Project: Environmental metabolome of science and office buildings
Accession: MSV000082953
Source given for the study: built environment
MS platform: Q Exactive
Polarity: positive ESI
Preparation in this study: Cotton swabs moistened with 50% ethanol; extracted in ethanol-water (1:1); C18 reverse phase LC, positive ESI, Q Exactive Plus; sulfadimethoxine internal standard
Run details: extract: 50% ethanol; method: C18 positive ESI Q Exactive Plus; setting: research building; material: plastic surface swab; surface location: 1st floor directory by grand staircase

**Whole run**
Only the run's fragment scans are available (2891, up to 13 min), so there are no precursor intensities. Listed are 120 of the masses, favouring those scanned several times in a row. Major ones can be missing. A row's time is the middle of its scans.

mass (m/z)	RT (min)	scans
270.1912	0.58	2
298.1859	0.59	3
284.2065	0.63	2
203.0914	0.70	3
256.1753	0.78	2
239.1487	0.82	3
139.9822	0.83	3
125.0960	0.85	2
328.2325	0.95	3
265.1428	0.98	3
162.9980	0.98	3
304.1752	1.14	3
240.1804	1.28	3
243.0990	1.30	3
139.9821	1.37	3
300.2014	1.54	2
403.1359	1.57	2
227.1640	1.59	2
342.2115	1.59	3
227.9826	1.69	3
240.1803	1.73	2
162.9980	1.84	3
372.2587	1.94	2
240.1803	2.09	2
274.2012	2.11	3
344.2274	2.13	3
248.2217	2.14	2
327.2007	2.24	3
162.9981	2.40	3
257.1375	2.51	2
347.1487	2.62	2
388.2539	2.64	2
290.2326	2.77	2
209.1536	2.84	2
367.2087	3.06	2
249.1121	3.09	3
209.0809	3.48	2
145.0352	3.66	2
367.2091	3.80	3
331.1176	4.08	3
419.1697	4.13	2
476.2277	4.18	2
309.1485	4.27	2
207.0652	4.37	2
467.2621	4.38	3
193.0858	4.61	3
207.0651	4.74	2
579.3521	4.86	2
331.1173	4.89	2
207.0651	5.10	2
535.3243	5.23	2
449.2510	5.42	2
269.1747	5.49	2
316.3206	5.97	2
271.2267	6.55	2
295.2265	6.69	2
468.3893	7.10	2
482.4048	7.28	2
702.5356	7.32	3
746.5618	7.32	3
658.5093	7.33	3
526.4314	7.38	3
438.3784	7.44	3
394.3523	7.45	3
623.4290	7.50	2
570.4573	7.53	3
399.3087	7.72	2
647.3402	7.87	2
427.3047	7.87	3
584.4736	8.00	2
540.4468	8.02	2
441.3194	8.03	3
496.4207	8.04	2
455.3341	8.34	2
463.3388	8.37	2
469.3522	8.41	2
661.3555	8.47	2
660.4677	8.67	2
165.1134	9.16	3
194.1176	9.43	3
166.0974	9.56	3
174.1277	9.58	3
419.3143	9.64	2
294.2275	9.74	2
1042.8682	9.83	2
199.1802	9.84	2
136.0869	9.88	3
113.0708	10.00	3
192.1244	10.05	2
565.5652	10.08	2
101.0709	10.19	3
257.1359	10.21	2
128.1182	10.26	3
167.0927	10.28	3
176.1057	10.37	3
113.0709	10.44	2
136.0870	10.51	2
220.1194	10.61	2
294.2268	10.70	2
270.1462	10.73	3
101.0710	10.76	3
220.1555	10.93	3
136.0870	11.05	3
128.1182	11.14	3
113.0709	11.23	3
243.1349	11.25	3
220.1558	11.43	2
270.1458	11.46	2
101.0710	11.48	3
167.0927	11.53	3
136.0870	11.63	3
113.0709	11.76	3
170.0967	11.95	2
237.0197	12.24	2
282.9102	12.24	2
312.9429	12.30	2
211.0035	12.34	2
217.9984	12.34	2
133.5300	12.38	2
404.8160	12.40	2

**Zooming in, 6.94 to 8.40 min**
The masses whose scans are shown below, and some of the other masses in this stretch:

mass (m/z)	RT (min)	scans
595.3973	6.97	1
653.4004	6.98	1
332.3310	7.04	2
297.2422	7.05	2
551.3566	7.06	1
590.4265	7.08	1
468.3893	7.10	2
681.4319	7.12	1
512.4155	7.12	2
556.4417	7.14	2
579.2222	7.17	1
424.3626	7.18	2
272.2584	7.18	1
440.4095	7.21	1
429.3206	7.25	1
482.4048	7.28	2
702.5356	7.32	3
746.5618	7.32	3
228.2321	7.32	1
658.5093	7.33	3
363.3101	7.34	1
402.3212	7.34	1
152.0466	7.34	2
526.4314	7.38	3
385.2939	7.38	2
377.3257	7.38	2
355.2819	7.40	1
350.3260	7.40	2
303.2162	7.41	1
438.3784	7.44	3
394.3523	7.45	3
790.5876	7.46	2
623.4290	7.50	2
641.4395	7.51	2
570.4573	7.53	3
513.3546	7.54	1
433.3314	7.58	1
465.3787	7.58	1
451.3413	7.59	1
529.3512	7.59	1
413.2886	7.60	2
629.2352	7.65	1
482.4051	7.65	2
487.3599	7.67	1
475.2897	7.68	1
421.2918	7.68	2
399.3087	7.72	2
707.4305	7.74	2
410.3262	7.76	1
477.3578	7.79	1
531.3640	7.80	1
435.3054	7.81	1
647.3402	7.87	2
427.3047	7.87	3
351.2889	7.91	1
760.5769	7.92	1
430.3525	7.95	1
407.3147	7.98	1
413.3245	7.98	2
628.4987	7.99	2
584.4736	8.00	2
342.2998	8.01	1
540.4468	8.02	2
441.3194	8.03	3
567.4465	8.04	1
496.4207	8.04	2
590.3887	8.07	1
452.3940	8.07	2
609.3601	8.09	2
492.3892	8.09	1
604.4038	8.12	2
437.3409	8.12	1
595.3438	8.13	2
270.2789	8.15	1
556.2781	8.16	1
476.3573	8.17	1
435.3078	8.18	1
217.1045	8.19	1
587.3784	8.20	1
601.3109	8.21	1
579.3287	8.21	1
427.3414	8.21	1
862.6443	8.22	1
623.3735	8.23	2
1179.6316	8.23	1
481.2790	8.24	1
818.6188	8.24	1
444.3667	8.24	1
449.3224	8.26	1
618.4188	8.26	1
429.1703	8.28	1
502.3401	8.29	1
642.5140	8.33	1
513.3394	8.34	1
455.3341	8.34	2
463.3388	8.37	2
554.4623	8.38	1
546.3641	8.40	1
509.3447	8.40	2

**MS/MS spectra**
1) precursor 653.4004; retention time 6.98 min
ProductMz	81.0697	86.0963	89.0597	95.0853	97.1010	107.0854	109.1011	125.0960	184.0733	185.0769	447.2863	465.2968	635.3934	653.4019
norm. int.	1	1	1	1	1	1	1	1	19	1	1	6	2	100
The ion is best explained as C34H57N2O10+.
Fragment ions:
81.0697 C6H9+
86.0963 C5H12N+
95.0853 C7H11+
97.1010 C7H13+
107.0854 C8H11+
109.1011 C8H13+
125.0960 C8H13O+
447.2863 C25H39N2O5+
465.2968 C25H41N2O6+
653.4019 precursor

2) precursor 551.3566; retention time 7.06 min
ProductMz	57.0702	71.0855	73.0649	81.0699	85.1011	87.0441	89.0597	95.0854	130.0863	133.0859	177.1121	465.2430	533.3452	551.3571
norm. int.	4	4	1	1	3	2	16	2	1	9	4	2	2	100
Composition C29H52NaO8+; not identified further.
Fragment ions:
57.0702 C4H9+
71.0855 C5H11+
73.0649 C4H9O+
81.0699 C6H9+
85.1011 C6H13+
87.0441 C4H7O2+
95.0854 C7H11+
533.3452 C29H50NaO7+
551.3571 precursor

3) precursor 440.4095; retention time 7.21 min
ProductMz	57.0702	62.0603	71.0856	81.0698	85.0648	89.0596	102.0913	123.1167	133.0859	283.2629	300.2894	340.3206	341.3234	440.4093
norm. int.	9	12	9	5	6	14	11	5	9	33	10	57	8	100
Ion C27H54NO3+, likely [M+H]+ of C27H53NO3; structure open.
Possible structures for C27H53NO3 [M+H]+ (probability):
CCCCCCCCCCCCCCCC(=O)OCCN1C(C)(C)CC(O)CC1(C)C (in silico), p=0.20
other, p=0.80
Fragment ions:
57.0702 C4H9+
62.0603 C2H8NO+
71.0856 C5H11+
81.0698 C6H9+
85.0648 C5H9O+
102.0913 C5H12NO+
123.1167 C9H15+
283.2629 C18H35O2+
300.2894 C18H38NO2+
340.3206 C21H42NO2+
440.4093 precursor

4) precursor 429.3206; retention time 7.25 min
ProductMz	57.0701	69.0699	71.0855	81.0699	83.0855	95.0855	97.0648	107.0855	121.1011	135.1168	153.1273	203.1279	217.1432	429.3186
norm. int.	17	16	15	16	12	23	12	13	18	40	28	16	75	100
Ion C24H45O6+, likely [M+H]+ of C24H44O6; structure open.
Possible structures for C24H44O6 [M+H]+ (probability):
O=C(O)CCCCCCCCCCCCOC(=O)CCCCCCCCCC(=O)O (in silico), p=0.10
other, p=0.90
Fragment ions:
57.0701 C4H9+
69.0699 C5H9+
71.0855 C5H11+
81.0699 C6H9+
83.0855 C6H11+
95.0855 C7H11+
97.0648 C6H9O+
107.0855 C8H11+
121.1011 C9H13+
135.1168 C10H15+
153.1273 C10H17O+
203.1279 C10H19O4+
217.1432 C11H21O4+
429.3186 precursor

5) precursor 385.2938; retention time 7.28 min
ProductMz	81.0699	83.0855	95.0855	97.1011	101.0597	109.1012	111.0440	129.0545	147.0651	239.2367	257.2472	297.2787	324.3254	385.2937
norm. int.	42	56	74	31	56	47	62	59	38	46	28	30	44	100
Tentative composition C22H41O5+.
Possible structures for C22H42O6 [M+H-H2O]+ (probability):
Span 40, CCCCCCCCCCCCCCCC(=O)OCC(O)C1OCC(O)C1O, p=0.10
other, p=0.90
Fragment ions:
81.0699 C6H9+
83.0855 C6H11+
95.0855 C7H11+
97.1011 C7H13+
101.0597 C5H9O2+
109.1012 C8H13+
111.0440 C6H7O2+
129.0545 C6H9O3+
147.0651 C6H11O4+
239.2367 C16H31O+
257.2472 C16H33O2+
297.2787 C19H37O2+
385.2937 precursor

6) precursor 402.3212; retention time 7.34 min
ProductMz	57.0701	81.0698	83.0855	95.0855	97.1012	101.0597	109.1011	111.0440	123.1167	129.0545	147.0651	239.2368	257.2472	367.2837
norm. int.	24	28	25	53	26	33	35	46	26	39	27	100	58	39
Ion C22H44NO5+, likely [M+NH4]+ of C22H40O5; structure open.
Fragment ions:
57.0701 C4H9+
81.0698 C6H9+
83.0855 C6H11+
95.0855 C7H11+
97.1012 C7H13+
101.0597 C5H9O2+
109.1011 C8H13+
111.0440 C6H7O2+
123.1167 C9H15+
129.0545 C6H9O3+
147.0651 C6H11O4+
239.2368 C16H31O+
257.2472 C16H33O2+
367.2837 C22H39O4+

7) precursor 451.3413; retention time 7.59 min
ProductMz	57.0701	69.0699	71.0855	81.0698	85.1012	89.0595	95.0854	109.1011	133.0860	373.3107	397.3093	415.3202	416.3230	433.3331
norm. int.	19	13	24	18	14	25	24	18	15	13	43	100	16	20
Ion C27H47O5+, likely [M+H]+ of C27H46O5; structure open.
Fragment ions:
57.0701 C4H9+
69.0699 C5H9+
71.0855 C5H11+
81.0698 C6H9+
85.1012 C6H13+
95.0854 C7H11+
109.1011 C8H13+
373.3107 C25H41O2+
397.3093 C27H41O2+
415.3202 C27H43O3+

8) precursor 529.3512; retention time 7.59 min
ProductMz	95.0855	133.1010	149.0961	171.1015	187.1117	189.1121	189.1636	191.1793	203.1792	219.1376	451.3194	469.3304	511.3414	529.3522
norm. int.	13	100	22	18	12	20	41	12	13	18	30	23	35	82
Level 4: C32H49O6+.
Fragment ions:
95.0855 C7H11+
133.1010 C10H13+
149.0961 C10H13O+
171.1015 C9H15O3+
187.1117 C13H15O+
189.1121 C9H17O4+
189.1636 C14H21+
191.1793 C14H23+
203.1792 C15H23+
219.1376 C14H19O2+
451.3194 C30H43O3+
469.3304 C30H45O4+
511.3414 C32H47O5+
529.3522 precursor

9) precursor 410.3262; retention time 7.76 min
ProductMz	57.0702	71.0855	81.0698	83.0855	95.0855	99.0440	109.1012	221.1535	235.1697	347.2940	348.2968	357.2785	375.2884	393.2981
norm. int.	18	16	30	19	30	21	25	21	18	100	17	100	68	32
Ion C24H44NO4+, likely [M+NH4]+ of C24H40O4; structure open.
Fragment ions:
57.0702 C4H9+
71.0855 C5H11+
81.0698 C6H9+
83.0855 C6H11+
95.0855 C7H11+
99.0440 C5H7O2+
109.1012 C8H13+
221.1535 C14H21O2+
235.1697 C15H23O2+
347.2940 C23H39O2+
357.2785 C24H37O2+
375.2884 C24H39O3+

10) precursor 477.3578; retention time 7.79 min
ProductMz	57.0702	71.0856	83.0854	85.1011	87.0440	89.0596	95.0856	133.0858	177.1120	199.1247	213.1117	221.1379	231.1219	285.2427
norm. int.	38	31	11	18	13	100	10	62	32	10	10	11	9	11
By mass alone: 133.0858 C6H13O3+, 95.0856 C7H11+, 89.0596 C4H9O2+, 87.0440 C4H7O2+, 85.1011 C6H13+, 83.0854 C6H11+, 71.0856 C5H11+, 57.0702 C4H9+. Possible markers: 133.0858 (polyethylene glycol unit), 89.0596 (polyethylene glycol unit). No formula scored well. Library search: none.

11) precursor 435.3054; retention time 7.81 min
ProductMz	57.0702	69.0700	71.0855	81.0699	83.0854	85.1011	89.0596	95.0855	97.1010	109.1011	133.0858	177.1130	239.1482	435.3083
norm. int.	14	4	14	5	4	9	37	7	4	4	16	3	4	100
By mass alone: 133.0858 C6H13O3+, 109.1011 C8H13+, 97.1010 C7H13+, 95.0855 C7H11+, 89.0596 C4H9O2+, 85.1011 C6H13+, 83.0854 C6H11+, 81.0699 C6H9+, 71.0855 C5H11+, 69.0700 C5H9+, 57.0702 C4H9+. Possible markers: 133.0858 (polyethylene glycol unit), 89.0596 (polyethylene glycol unit). Ranked ion formulas (unconfirmed): C21H43N2O7+ 0.27. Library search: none.

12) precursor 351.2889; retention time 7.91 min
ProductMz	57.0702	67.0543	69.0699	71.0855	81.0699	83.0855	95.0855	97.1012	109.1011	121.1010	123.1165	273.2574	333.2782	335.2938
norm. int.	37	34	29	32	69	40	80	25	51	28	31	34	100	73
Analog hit: FA 18:2 | [M+H]+ | delta +70.0419 | +C4H6O. So [M+H]+ of C22H38O3. The formula is firmer than the structure.
Fragment ions:
57.0702 C4H9+
67.0543 C5H7+
69.0699 C5H9+
71.0855 C5H11+
81.0699 C6H9+
83.0855 C6H11+
95.0855 C7H11+
97.1012 C7H13+
109.1011 C8H13+
121.1010 C9H13+
123.1165 C9H15+
333.2782 C22H37O2+

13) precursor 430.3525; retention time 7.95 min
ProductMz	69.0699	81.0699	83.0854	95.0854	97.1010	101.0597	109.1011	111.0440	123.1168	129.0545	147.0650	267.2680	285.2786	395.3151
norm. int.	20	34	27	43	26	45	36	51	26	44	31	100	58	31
Composition C24H48NO5+; not identified further.
Fragment ions:
69.0699 C5H9+
81.0699 C6H9+
83.0854 C6H11+
95.0854 C7H11+
97.1010 C7H13+
101.0597 C5H9O2+
109.1011 C8H13+
111.0440 C6H7O2+
123.1168 C9H15+
129.0545 C6H9O3+
147.0650 C6H11O4+
267.2680 C18H35O+
285.2786 C18H37O2+
395.3151 C24H43O4+

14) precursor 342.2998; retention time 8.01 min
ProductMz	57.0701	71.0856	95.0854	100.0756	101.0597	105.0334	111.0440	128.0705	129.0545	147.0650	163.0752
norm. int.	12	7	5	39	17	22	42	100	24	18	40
Ion C20H40NO3+, likely [M+H]+ of C20H39NO3; structure open. Class: Fatty Acyls.
Possible structures for C20H39NO3 [M+H]+ (probability):
CCCCCCCCCCCCCCOC(=O)CCCCC(N)=O (in silico), p=0.07
CCCCCCCCCCCCCCNC(=O)CCCCC(=O)O (in silico), p=0.03
other, p=0.90
Fragment ions:
57.0701 C4H9+
71.0856 C5H11+
95.0854 C7H11+
100.0756 C5H10NO+
101.0597 C5H9O2+
105.0334 C7H5O+
111.0440 C6H7O2+
128.0705 C6H10NO2+
129.0545 C6H9O3+

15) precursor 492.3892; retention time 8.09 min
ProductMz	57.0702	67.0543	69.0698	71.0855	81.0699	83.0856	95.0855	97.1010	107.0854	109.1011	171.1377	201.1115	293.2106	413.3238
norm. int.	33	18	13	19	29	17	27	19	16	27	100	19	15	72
Tentative composition C26H54NO7+. This ion alone may not settle the call.
Fragment ions:
57.0702 C4H9+
67.0543 C5H7+
69.0698 C5H9+
71.0855 C5H11+
81.0699 C6H9+
83.0856 C6H11+
95.0855 C7H11+
97.1010 C7H13+
107.0854 C8H11+
109.1011 C8H13+
171.1377 C10H19O2+
201.1115 C10H17O4+

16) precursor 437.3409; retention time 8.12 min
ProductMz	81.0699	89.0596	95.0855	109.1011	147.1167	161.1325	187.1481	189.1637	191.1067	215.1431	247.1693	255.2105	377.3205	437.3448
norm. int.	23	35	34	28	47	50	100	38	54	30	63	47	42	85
Mass differences fit C2H4O2 to 377.3205. By mass alone: 161.1325 C12H17+, 147.1167 C11H15+, 109.1011 C8H13+, 95.0855 C7H11+, 89.0596 C4H9O2+, 81.0699 C6H9+. Possible markers: 89.0596 (polyethylene glycol unit). No formula scored well. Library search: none. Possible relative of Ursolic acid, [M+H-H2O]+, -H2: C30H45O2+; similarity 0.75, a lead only.

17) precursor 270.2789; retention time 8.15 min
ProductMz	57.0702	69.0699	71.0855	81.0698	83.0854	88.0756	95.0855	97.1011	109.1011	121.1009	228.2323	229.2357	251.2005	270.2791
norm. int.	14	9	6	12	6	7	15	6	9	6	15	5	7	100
Composition C17H36NO+; not identified further.
Fragment ions:
57.0702 C4H9+
69.0699 C5H9+
71.0855 C5H11+
81.0698 C6H9+
83.0854 C6H11+
88.0756 C4H10NO+
95.0855 C7H11+
97.1011 C7H13+
109.1011 C8H13+
121.1009 C9H13+
228.2323 C14H30NO+
270.2791 precursor

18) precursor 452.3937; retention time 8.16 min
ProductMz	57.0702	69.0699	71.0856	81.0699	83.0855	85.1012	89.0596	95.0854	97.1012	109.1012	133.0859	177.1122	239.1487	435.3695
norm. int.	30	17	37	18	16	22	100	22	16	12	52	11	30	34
[M+NH4]+ of C24H50O6; a weak lead is CCCCCCCCCCCCCCOCCOCCOCCOCCOCCO or something close to it. Class: Organooxygen compounds.
Fragment ions:
57.0702 C4H9+
69.0699 C5H9+
71.0856 C5H11+
81.0699 C6H9+
83.0855 C6H11+
85.1012 C6H13+
95.0854 C7H11+
97.1012 C7H13+
109.1012 C8H13+
239.1487 C10H23O6+

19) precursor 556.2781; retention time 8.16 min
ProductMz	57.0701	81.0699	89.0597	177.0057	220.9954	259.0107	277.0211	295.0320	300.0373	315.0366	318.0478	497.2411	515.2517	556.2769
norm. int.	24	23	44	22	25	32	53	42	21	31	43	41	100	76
By mass alone: 89.0597 C4H9O2+, 81.0699 C6H9+, 57.0701 C4H9+. Possible markers: 89.0597 (polyethylene glycol unit). No formula scored well. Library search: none.

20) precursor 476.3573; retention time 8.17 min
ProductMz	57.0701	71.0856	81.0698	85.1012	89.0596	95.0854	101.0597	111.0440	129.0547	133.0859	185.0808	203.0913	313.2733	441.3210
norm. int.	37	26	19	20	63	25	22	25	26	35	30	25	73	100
Tentative composition C25H50NO7+.
Fragment ions:
57.0701 C4H9+
71.0856 C5H11+
81.0698 C6H9+
85.1012 C6H13+
95.0854 C7H11+
101.0597 C5H9O2+
111.0440 C6H7O2+
129.0547 C6H9O3+
185.0808 C9H13O4+
203.0913 C9H15O5+
313.2733 C19H37O3+
441.3210 C25H45O6+

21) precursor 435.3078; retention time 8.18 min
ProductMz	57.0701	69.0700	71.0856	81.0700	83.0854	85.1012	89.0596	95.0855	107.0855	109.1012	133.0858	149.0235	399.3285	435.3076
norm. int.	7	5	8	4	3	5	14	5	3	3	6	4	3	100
By mass alone: 133.0858 C6H13O3+, 109.1012 C8H13+, 107.0855 C8H11+, 95.0855 C7H11+, 89.0596 C4H9O2+, 85.1012 C6H13+, 83.0854 C6H11+, 81.0700 C6H9+, 71.0856 C5H11+, 69.0700 C5H9+, 57.0701 C4H9+. Possible markers: 133.0858 (polyethylene glycol unit), 89.0596 (polyethylene glycol unit). Ranked ion formulas (unconfirmed): C24H44NaO5+ 0.15. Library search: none.

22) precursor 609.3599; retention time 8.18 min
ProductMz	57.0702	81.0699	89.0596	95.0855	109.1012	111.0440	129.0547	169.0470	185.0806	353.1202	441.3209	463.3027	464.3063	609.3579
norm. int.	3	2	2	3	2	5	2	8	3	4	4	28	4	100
Tentative composition C31H54NaO10+.
Fragment ions:
57.0702 C4H9+
81.0699 C6H9+
89.0596 C4H9O2+
95.0855 C7H11+
109.1012 C8H13+
111.0440 C6H7O2+
129.0547 C6H9O3+
169.0470 C6H10NaO4+
185.0806 C9H13O4+
353.1202 C15H22NaO8+
441.3209 C25H45O6+
463.3027 C25H44NaO6+
609.3579 precursor

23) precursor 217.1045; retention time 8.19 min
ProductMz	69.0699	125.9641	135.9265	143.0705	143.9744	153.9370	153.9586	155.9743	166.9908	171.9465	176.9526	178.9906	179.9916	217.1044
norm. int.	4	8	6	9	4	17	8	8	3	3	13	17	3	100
Tentative composition C8H18NaO5+. A better scan would help confirm this.

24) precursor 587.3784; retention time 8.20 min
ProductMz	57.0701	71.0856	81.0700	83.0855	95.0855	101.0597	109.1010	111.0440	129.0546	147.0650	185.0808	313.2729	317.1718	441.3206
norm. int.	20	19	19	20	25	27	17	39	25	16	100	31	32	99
Tentative composition C31H55O10+.
Fragment ions:
57.0701 C4H9+
71.0856 C5H11+
81.0700 C6H9+
83.0855 C6H11+
95.0855 C7H11+
101.0597 C5H9O2+
109.1010 C8H13+
111.0440 C6H7O2+
129.0546 C6H9O3+
147.0650 C6H11O4+
185.0808 C9H13O4+
313.2729 C19H37O3+
441.3206 C25H45O6+

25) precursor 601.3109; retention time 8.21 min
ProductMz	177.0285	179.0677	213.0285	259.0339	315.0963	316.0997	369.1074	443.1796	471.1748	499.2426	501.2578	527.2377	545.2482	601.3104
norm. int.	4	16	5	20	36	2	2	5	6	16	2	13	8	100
Ion C28H51NaO10P+, likely [M+Na]+ of C28H51O10P; structure open.
Fragment ions:
177.0285 C4H11NaO4P+
179.0677 C8H12NaO3+
213.0285 C7H11NaO4P+
259.0339 C8H13NaO6P+
315.0963 C12H21NaO6P+
369.1074 C15H23NaO7P+
443.1796 C19H33NaO8P+
471.1748 C20H33NaO9P+
499.2426 C23H41NaO8P+
501.2578 C23H43NaO8P+
527.2377 C24H41NaO9P+
545.2482 C24H43NaO10P+
601.3104 precursor

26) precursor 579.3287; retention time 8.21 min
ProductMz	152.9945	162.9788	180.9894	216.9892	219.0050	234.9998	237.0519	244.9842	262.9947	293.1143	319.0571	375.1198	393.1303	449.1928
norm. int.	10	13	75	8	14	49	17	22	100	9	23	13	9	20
Appears at about the same time as scan 25, and the two masses fit one molecule, C28H51O10P, as [M+Na]+ there and [M+H]+ here. So this ion is probably C28H52O10P+.
Fragment ions:
152.9945 C3H6O5P+
162.9788 C4H4O5P+
180.9894 C4H6O6P+
216.9892 C7H6O6P+
219.0050 C7H8O6P+
234.9998 C7H8O7P+
237.0519 C8H14O6P+
244.9842 C8H6O7P+
262.9947 C8H8O8P+
293.1143 C12H22O6P+
393.1303 C16H26O9P+
449.1928 C20H34O9P+

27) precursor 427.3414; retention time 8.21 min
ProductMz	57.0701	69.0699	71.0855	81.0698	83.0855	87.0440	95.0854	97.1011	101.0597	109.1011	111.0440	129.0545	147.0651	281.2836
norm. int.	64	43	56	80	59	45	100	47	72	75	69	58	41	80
Mass differences fit C6H10O4 to 281.2836. Ranked ion formulas (unconfirmed): C25H47O5+ 0.89. If right, neutral C25H46O5, [M+H]+. Under C25H47O5+: peaks explained: 281.2836 C19H37O+, 147.0651 C6H11O4+, 129.0545 C6H9O3+, 111.0440 C6H7O2+, 109.1011 C8H13+, 101.0597 C5H9O2+, 97.1011 C7H13+, 95.0854 C7H11+, 87.0440 C4H7O2+, 83.0855 C6H11+, 81.0698 C6H9+, 71.0855 C5H11+, 69.0699 C5H9+, 57.0701 C4H9+. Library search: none.

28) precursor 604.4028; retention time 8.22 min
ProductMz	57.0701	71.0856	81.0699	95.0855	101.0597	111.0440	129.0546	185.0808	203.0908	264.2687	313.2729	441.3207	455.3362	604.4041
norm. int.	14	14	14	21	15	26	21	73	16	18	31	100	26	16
Tentative composition C31H58NO10+.
Fragment ions:
57.0701 C4H9+
71.0856 C5H11+
81.0699 C6H9+
95.0855 C7H11+
101.0597 C5H9O2+
111.0440 C6H7O2+
129.0546 C6H9O3+
185.0808 C9H13O4+
203.0908 C9H15O5+
264.2687 C18H34N+
313.2729 C19H37O3+
441.3207 C25H45O6+
455.3362 C26H47O6+
604.4041 precursor

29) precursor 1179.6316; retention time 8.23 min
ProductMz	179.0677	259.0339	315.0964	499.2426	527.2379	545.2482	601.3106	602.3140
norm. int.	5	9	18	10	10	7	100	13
Comes out with scan 25, and the two masses fit one molecule, C28H51O10P, as [M+Na]+ there and [2M+Na]+ here. The ion is then C56H102NaO20P2+.

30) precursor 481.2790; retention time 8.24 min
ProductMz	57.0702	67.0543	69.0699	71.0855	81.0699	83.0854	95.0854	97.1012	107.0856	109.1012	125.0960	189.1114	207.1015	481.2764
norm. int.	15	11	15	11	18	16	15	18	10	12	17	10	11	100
Tentative composition C24H42NaO8+. This ion alone may not settle the call.
Fragment ions:
57.0702 C4H9+
67.0543 C5H7+
69.0699 C5H9+
71.0855 C5H11+
81.0699 C6H9+
83.0854 C6H11+
95.0854 C7H11+
97.1012 C7H13+
107.0856 C8H11+
109.1012 C8H13+
125.0960 C8H13O+
189.1114 C9H17O4+
207.1015 C12H15O3+
481.2764 precursor

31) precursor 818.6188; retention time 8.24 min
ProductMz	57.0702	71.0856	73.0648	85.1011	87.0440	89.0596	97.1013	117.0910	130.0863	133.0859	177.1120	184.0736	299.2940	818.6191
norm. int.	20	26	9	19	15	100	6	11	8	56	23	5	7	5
[M+NH4]+ of C41H84O14; a weak lead is CCCCCCCCCCCCCCCOCCOCCOCCOCCOCCOCCOCCOCCOCCOCCOCCOCCOCCO or something close to it.
Fragment ions:
57.0702 C4H9+
71.0856 C5H11+
73.0648 C4H9O+
85.1011 C6H13+
87.0440 C4H7O2+
89.0596 C4H9O2+
97.1013 C7H13+
117.0910 C6H13O2+
133.0859 C6H13O3+
177.1120 C8H17O4+
299.2940 C19H39O2+
818.6191 precursor

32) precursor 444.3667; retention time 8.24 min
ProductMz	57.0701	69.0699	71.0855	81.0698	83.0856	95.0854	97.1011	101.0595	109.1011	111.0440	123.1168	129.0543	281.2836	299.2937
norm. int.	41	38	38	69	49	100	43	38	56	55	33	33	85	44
Ion C25H50NO5+, likely [M+NH4]+ of C25H46O5; structure open.
Fragment ions:
57.0701 C4H9+
69.0699 C5H9+
71.0855 C5H11+
81.0698 C6H9+
83.0856 C6H11+
95.0854 C7H11+
97.1011 C7H13+
101.0595 C5H9O2+
109.1011 C8H13+
111.0440 C6H7O2+
123.1168 C9H15+
129.0543 C6H9O3+
281.2836 C19H37O+
299.2937 C19H39O2+

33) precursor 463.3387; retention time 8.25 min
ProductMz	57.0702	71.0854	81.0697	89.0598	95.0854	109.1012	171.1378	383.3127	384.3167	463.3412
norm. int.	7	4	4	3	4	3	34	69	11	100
By mass alone: 171.1378 C10H19O2+, 95.0854 C7H11+, 81.0697 C6H9+, 71.0854 C5H11+, 57.0702 C4H9+. No formula scored well. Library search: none.

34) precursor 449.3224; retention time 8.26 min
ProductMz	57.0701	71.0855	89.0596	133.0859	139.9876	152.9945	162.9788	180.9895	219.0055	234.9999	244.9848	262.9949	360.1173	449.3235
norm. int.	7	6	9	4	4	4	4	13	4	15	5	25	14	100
Comes out with scan 32, and together they fit one molecule, C25H46O5, as [M+NH4]+ there and [M+Na]+ here. That would make the ion C25H46NaO5+.

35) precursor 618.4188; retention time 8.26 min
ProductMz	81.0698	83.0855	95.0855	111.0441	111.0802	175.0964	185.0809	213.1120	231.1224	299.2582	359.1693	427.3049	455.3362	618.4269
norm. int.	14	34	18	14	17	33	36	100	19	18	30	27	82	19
By mass alone: 111.0802 C7H11O+, 111.0441 C6H7O2+, 95.0855 C7H11+, 83.0855 C6H11+, 81.0698 C6H9+. Ranked ion formulas (unconfirmed): C32H60NO10+ 0.19. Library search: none.

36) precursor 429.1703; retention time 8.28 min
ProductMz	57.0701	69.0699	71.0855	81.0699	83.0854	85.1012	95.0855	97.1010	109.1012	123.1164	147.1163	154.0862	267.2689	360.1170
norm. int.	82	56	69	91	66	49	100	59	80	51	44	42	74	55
By mass alone: 154.0862 C8H12NO2+, 147.1163 C11H15+, 123.1164 C9H15+, 109.1012 C8H13+, 97.1010 C7H13+, 95.0855 C7H11+, 85.1012 C6H13+, 83.0854 C6H11+, 81.0699 C6H9+, 71.0855 C5H11+, 69.0699 C5H9+, 57.0701 C4H9+. Ranked ion formulas (unconfirmed): C27H25O5+ 0.16; C15H29N2O12+ 0.10. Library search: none.

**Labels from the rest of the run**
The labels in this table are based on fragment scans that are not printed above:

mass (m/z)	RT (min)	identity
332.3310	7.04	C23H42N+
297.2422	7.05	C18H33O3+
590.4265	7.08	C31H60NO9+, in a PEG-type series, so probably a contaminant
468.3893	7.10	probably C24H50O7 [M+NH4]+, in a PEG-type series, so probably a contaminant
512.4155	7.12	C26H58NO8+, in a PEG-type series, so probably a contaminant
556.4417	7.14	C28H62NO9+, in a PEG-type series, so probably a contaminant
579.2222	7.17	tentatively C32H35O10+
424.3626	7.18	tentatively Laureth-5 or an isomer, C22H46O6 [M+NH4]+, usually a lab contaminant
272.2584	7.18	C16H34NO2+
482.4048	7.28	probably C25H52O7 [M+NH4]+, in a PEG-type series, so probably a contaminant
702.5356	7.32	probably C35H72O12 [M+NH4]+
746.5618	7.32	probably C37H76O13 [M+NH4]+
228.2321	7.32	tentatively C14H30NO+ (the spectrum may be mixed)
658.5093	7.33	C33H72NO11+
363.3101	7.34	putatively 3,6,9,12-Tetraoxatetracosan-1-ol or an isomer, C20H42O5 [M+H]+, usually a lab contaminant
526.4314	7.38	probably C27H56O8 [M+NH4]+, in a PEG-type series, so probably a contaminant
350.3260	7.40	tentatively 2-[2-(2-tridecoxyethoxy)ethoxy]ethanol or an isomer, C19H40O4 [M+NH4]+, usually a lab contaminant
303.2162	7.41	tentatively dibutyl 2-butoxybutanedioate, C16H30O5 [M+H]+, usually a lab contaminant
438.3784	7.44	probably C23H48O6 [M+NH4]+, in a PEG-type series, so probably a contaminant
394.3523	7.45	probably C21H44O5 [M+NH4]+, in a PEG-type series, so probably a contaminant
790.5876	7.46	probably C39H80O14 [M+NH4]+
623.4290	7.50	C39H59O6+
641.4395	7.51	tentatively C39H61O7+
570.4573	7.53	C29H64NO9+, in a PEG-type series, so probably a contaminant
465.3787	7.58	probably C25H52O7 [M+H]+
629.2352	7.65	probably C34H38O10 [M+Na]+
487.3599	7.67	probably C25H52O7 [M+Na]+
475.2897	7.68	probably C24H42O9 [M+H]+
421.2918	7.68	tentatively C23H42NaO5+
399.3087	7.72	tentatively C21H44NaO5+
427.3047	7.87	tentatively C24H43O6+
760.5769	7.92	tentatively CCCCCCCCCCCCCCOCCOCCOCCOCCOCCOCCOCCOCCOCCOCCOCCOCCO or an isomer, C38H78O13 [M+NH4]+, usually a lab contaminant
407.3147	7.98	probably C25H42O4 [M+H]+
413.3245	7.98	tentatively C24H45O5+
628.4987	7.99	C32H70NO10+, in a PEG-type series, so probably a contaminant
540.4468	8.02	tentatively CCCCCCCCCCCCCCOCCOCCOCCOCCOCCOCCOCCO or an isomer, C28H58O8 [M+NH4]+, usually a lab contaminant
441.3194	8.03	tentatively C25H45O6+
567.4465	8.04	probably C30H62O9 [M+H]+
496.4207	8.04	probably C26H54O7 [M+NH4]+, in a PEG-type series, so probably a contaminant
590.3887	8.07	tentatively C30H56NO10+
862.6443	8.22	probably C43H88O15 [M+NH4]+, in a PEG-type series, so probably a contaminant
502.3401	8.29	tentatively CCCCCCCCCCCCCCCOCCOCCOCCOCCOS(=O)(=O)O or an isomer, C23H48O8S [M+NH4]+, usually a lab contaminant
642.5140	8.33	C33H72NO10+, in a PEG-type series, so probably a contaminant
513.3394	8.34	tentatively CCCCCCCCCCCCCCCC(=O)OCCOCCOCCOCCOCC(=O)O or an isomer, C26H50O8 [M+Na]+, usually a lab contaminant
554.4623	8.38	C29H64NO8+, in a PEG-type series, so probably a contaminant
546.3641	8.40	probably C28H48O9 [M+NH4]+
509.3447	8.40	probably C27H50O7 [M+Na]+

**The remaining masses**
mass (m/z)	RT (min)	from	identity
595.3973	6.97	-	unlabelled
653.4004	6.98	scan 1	C34H57N2O10+
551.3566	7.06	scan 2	C29H52NaO8+
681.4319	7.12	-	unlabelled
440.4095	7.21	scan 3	probably C27H53NO3 [M+H]+
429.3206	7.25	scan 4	probably C24H44O6 [M+H]+
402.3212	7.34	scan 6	probably C22H40O5 [M+NH4]+
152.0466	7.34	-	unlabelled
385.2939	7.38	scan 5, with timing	probably [M+H]+ of the molecule that gives 402.3212 (C22H40O5)
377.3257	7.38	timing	probably [M+H]+ of the molecule that gives 394.3523 (C21H44O5), in a PEG-type series, so probably a contaminant
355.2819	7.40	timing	probably [M+Na]+ of the molecule that gives 350.3260 (tentatively 2-[2-(2-tridecoxyethoxy)ethoxy]ethanol or an isomer), usually a lab contaminant
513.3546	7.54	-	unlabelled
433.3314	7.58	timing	probably [M+H-H2O]+ of the molecule that gives 451.3413 (C27H46O5)
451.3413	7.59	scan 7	probably C27H46O5 [M+H]+
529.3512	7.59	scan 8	C32H49O6+
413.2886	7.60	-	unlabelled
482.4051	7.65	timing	probably [M+NH4]+ of the molecule that gives 465.3787 (C25H52O7)
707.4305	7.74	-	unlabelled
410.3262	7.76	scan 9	probably C24H40O4 [M+NH4]+
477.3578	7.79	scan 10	unlabelled
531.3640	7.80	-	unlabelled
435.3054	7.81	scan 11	unlabelled
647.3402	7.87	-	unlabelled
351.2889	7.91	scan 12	probably C22H38O3 [M+H]+
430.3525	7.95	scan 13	C24H48NO5+
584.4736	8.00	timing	probably [M+NH4]+ of the molecule that gives 567.4465 (C30H62O9)
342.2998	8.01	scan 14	probably C20H39NO3 [M+H]+
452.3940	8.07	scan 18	tentatively CCCCCCCCCCCCCCOCCOCCOCCOCCOCCO or an isomer, C24H50O6 [M+NH4]+, usually a lab contaminant
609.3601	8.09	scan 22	tentatively C31H54NaO10+
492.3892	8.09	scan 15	tentatively C26H54NO7+
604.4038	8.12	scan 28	tentatively C31H58NO10+
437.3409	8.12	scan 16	unlabelled
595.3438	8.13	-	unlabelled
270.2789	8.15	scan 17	C17H36NO+
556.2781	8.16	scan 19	unlabelled
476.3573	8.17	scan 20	tentatively C25H50NO7+
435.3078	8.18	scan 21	unlabelled
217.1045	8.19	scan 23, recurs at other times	tentatively C8H18NaO5+ (perhaps background, or a peak's tail)
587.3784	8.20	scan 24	tentatively C31H55O10+
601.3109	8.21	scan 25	probably C28H51O10P [M+Na]+
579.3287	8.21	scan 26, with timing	probably [M+H]+ of the molecule that gives 601.3109 (C28H51O10P)
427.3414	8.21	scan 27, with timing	probably [M+H]+ of the molecule that gives 444.3667 (C25H46O5)
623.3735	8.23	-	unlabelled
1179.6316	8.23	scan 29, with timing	probably [2M+Na]+ of the molecule that gives 601.3109 (C28H51O10P)
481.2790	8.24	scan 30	tentatively C24H42NaO8+
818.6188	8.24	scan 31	tentatively CCCCCCCCCCCCCCCOCCOCCOCCOCCOCCOCCOCCOCCOCCOCCOCCOCCOCCO or an isomer, C41H84O14 [M+NH4]+, usually a lab contaminant
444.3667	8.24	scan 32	probably C25H46O5 [M+NH4]+
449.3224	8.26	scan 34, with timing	probably [M+Na]+ of the molecule that gives 444.3667 (C25H46O5)
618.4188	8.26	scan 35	unlabelled
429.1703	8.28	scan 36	unlabelled
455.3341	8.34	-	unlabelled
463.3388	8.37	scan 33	unlabelled

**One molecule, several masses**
- At 7.34 min, 2 masses probably come from one molecule, C22H40O5: 402.3212 [M+NH4]+ and 385.2939 [M+H]+.
- At 7.40 min, 2 masses probably come from one molecule, tentatively 2-[2-(2-tridecoxyethoxy)ethoxy]ethanol or an isomer (C19H40O4), usually a lab contaminant: 350.3260 [M+NH4]+ and 355.2819 [M+Na]+.
- At 7.45 min, 2 masses probably come from one molecule, C21H44O5, in a PEG-type series, so probably a contaminant: 394.3523 [M+NH4]+ and 377.3257 [M+H]+.
- At 7.58 min, 2 masses probably come from one molecule, C25H52O7: 465.3787 [M+H]+ and 482.4051 [M+NH4]+.
- At 7.59 min, 2 masses probably come from one molecule, C27H46O5: 451.3413 [M+H]+ and 433.3314 [M+H-H2O]+.
- At 8.04 min, 2 masses probably come from one molecule, C30H62O9: 567.4465 [M+H]+ and 584.4736 [M+NH4]+.
- At 8.21 min, 3 masses probably come from one molecule, C28H51O10P: 601.3109 [M+Na]+, 579.3287 [M+H]+ and 1179.6316 [2M+Na]+.
- At 8.24 min, 3 masses probably come from one molecule, C25H46O5: 444.3667 [M+NH4]+, 427.3414 [M+H]+ and 449.3224 [M+Na]+.